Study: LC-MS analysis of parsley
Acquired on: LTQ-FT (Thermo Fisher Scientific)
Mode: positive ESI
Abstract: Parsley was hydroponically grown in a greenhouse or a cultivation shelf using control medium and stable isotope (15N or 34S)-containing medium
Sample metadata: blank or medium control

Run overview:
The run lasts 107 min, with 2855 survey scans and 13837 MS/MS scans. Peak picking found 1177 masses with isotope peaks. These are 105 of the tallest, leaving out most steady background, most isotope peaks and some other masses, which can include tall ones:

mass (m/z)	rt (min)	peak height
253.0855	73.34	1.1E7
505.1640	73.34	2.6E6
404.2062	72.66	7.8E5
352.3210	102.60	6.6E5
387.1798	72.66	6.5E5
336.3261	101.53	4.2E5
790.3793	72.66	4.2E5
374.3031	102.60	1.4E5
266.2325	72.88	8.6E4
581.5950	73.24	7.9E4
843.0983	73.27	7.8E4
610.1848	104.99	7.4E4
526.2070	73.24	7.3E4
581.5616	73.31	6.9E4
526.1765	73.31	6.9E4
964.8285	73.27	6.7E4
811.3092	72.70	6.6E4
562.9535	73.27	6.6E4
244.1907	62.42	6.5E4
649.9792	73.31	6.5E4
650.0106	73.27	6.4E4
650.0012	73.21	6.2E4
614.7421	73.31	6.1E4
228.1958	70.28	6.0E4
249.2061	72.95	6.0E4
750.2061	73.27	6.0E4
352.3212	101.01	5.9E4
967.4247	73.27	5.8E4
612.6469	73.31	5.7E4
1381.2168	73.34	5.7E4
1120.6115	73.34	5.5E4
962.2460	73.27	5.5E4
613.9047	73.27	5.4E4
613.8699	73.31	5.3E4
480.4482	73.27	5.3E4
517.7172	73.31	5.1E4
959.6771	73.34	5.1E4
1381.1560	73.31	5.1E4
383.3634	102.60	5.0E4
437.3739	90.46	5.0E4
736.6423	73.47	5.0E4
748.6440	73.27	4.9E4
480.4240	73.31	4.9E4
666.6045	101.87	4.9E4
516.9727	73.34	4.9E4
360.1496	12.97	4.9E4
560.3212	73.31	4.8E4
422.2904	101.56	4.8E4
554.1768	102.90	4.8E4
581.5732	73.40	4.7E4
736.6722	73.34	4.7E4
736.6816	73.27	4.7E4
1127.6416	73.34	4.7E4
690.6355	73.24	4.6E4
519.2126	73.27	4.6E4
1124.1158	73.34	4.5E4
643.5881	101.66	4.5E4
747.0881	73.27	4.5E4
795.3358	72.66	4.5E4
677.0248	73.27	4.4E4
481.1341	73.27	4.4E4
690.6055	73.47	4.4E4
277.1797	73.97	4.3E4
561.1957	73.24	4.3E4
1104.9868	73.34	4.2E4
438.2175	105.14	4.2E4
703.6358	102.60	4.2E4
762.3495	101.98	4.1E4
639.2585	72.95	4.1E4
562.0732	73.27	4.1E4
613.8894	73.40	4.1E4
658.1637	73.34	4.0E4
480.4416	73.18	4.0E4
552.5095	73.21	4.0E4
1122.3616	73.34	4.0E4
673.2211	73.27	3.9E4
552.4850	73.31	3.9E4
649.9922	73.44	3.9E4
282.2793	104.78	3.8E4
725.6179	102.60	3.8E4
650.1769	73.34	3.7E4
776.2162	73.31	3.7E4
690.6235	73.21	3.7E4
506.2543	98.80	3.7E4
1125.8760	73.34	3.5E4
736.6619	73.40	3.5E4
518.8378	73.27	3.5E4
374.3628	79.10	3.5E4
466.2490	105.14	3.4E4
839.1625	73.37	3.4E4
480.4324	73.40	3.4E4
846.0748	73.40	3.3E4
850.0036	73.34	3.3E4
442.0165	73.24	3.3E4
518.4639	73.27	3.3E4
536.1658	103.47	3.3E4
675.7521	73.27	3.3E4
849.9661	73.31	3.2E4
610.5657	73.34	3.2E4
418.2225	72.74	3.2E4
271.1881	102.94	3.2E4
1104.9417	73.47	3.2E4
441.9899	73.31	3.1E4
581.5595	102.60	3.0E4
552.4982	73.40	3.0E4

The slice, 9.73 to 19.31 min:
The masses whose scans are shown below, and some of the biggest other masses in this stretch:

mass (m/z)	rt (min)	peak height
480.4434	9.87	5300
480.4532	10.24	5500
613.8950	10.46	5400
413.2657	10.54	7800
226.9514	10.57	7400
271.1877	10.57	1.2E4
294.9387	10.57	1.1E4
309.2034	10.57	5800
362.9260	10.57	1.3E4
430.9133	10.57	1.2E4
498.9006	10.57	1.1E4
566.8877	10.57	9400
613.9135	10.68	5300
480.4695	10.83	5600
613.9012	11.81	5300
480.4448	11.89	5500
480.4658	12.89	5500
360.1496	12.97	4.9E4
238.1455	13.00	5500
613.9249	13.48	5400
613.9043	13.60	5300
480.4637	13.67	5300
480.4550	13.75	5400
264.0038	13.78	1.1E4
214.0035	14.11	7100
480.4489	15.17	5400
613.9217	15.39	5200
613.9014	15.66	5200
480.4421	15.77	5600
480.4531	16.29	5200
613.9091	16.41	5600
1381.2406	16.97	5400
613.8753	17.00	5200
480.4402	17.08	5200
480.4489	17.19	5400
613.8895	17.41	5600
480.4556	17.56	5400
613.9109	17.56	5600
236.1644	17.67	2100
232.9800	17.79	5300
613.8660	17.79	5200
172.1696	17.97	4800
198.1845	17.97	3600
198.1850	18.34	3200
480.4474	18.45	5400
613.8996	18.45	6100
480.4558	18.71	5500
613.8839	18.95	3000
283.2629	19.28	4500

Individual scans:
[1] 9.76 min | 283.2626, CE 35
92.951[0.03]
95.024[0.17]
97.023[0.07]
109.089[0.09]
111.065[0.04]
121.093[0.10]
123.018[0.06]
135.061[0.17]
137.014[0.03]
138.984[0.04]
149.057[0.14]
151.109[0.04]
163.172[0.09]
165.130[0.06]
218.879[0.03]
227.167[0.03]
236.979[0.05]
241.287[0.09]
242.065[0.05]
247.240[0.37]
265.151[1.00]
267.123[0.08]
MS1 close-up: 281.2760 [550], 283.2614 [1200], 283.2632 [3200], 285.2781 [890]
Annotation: Composition C18H35O2+; not identified further. A better scan would help confirm this. Much of the strong signal is not assigned to this ion.

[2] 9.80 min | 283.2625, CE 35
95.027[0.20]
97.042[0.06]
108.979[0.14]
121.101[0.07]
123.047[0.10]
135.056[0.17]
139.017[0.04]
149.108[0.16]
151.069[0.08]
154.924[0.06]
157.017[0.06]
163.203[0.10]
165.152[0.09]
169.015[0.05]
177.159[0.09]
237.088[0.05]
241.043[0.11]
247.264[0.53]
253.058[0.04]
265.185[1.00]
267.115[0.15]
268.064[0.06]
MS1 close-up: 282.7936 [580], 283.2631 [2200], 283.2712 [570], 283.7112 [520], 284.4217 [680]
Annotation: Composition C18H35O2+; not identified further. A better scan would help confirm this. Much of the strong signal is not assigned to this ion.

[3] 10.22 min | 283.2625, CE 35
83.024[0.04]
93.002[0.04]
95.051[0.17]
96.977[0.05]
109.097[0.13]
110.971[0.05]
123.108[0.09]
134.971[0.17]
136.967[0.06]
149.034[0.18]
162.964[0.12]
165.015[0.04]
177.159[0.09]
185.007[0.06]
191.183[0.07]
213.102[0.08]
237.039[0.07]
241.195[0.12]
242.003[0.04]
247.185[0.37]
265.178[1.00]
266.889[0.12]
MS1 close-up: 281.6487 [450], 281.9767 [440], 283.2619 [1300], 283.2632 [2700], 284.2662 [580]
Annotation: Tentative composition C18H35O2+. A better scan would help confirm this. Much of the strong signal is not assigned to this ion.

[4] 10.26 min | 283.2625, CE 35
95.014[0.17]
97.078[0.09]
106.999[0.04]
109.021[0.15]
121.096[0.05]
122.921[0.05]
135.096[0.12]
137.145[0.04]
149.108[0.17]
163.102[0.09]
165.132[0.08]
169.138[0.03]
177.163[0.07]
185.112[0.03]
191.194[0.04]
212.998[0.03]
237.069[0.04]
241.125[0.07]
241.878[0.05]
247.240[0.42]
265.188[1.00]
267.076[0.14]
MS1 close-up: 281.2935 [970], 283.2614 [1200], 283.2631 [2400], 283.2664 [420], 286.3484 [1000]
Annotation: Tentative composition C18H35O2+. A better scan would help confirm this. Much of the strong signal is not assigned to this ion.

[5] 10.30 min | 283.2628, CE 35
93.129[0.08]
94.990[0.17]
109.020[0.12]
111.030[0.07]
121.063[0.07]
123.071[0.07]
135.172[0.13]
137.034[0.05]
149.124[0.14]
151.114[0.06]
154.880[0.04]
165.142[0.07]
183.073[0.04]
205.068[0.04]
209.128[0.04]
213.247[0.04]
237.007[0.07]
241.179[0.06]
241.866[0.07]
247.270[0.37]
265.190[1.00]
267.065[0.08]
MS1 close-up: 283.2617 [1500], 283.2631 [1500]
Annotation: Tentative composition C18H35O2+. Much of the strong signal is not assigned to this ion.

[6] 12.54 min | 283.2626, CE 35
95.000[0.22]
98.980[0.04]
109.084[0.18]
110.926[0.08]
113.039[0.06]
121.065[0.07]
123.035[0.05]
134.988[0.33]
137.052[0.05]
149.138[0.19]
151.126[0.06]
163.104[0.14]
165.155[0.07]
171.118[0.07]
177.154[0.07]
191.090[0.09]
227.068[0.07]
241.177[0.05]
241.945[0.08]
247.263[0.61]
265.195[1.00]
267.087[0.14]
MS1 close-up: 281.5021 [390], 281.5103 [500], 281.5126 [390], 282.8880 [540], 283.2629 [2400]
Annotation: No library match. No confident formula.

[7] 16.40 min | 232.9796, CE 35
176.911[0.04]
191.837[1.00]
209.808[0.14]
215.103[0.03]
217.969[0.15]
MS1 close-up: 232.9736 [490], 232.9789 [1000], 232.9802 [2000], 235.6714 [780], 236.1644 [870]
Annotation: Reads as inorganic or metal-containing ion.

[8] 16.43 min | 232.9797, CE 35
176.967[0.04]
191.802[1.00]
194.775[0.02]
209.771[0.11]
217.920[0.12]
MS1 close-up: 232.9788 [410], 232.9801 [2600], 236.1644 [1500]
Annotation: Reads as inorganic or metal-containing ion. A better scan would help confirm this.

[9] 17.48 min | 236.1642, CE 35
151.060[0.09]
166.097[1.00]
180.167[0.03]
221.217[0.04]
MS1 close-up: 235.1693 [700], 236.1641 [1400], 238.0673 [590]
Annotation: Tentative composition C14H22NO2+.

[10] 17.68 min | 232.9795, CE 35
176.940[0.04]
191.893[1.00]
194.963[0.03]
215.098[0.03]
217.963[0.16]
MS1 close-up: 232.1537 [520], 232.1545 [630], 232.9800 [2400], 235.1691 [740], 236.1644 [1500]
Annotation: Reads as inorganic or metal-containing ion. A better scan would help confirm this.

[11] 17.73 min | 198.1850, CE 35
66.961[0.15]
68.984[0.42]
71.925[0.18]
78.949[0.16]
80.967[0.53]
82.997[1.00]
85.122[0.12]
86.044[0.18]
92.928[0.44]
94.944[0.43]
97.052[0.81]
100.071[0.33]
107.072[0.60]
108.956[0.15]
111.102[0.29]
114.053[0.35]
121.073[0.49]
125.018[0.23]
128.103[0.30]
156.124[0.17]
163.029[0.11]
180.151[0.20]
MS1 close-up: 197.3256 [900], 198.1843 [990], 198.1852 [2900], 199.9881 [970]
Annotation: Tentative composition C12H24NO+. Much of the strong signal is not assigned to this ion.

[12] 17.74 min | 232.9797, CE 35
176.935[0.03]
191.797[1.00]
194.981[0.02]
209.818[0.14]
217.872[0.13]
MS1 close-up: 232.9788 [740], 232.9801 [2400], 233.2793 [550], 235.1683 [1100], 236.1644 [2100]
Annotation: Reads as inorganic or metal-containing ion.

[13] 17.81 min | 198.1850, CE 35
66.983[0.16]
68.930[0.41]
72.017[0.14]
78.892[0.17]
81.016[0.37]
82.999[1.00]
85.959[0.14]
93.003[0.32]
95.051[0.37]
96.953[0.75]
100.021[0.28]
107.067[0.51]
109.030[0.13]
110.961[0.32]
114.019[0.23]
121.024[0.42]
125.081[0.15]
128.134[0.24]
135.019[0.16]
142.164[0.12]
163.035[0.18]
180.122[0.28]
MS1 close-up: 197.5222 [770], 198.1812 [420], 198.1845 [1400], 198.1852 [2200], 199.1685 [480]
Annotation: Tentative composition C12H24NO+. Much of the strong signal is not assigned to this ion. The spectrum may be mixed.

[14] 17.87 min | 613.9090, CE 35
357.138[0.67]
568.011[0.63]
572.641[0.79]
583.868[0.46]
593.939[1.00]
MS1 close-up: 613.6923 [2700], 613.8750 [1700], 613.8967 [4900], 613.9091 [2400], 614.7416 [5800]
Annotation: Reads as inorganic or metal-containing ion. The spectrum may be mixed.

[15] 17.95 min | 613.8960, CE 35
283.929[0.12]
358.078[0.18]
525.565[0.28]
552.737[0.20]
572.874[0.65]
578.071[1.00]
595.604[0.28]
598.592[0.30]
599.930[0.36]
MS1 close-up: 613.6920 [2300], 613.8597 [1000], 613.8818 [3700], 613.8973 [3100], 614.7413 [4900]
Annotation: Reads as inorganic or metal-containing ion. The spectrum may be mixed.

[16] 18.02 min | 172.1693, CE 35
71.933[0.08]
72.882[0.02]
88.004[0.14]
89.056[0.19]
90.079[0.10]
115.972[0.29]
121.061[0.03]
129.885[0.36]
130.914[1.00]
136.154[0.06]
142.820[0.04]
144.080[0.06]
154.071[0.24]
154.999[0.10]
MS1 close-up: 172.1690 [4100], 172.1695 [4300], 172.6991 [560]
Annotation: Tentative composition C10H22NO+. Much of the strong signal is not assigned to this ion. The spectrum may be mixed.

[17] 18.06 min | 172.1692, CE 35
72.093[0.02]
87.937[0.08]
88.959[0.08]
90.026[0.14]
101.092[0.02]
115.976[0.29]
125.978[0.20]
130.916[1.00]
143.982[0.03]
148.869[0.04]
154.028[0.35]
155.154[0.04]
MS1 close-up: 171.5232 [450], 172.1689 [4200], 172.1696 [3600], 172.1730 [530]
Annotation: Tentative composition C10H22NO+. A better scan would help confirm this. Much of the strong signal is not assigned to this ion. The spectrum may be mixed.

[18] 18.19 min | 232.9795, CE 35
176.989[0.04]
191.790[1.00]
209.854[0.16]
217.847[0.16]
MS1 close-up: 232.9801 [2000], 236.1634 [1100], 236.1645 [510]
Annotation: Reads as inorganic or metal-containing ion. A better scan would help confirm this.

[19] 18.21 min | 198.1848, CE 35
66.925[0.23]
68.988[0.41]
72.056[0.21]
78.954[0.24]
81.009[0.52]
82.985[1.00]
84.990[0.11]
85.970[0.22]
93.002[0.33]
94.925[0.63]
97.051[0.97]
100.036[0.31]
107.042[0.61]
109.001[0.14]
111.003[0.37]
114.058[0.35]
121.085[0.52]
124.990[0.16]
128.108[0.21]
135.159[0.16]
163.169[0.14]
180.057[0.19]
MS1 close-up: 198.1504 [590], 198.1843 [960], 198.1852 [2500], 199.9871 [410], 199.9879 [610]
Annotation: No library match. No confident formula.

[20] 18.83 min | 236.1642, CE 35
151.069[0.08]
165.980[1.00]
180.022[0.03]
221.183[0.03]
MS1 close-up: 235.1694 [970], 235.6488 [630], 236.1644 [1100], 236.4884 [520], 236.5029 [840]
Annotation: Tentative composition C14H22NO2+. Much of the strong signal is not assigned to this ion. The spectrum may be mixed.

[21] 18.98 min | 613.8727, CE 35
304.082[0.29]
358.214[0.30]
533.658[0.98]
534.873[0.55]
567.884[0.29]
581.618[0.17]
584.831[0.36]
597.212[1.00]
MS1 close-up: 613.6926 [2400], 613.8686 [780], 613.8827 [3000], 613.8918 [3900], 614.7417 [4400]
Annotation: Reads as inorganic or metal-containing ion. The spectrum may be mixed.

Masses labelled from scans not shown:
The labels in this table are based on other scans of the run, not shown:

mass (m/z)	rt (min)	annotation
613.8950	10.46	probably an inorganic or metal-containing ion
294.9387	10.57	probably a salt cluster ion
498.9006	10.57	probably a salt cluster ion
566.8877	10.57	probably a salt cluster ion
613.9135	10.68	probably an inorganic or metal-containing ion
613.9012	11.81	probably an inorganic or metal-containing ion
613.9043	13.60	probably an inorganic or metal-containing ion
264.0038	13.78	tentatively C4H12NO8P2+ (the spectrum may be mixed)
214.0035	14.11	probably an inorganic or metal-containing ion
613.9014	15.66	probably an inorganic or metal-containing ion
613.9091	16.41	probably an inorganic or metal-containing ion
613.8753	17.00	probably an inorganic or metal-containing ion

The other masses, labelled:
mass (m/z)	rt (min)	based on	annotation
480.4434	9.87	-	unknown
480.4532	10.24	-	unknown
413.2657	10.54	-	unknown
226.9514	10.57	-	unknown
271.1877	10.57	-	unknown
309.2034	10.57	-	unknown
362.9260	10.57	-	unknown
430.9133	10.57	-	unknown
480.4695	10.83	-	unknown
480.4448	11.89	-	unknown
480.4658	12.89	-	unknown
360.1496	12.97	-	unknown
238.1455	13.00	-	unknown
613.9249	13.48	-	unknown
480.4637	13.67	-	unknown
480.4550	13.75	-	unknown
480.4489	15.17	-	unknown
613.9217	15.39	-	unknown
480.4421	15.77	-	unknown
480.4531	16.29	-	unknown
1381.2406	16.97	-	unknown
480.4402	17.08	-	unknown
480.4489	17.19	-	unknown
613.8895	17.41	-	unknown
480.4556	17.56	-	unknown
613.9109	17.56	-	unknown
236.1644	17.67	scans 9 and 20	tentatively C14H22NO2+
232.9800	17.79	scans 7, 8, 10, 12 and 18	probably an inorganic or metal-containing ion
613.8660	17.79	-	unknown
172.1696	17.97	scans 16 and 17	tentatively C10H22NO+ (the spectrum may be mixed)
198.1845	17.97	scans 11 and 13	tentatively C12H24NO+ (the spectrum may be mixed)
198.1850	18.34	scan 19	unknown
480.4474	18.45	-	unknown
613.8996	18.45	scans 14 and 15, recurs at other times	probably an inorganic or metal-containing ion (perhaps background, or a peak's tail)
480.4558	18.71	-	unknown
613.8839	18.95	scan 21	probably an inorganic or metal-containing ion
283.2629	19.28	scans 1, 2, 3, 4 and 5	probably C18H35O2+ (the spectrum may be mixed)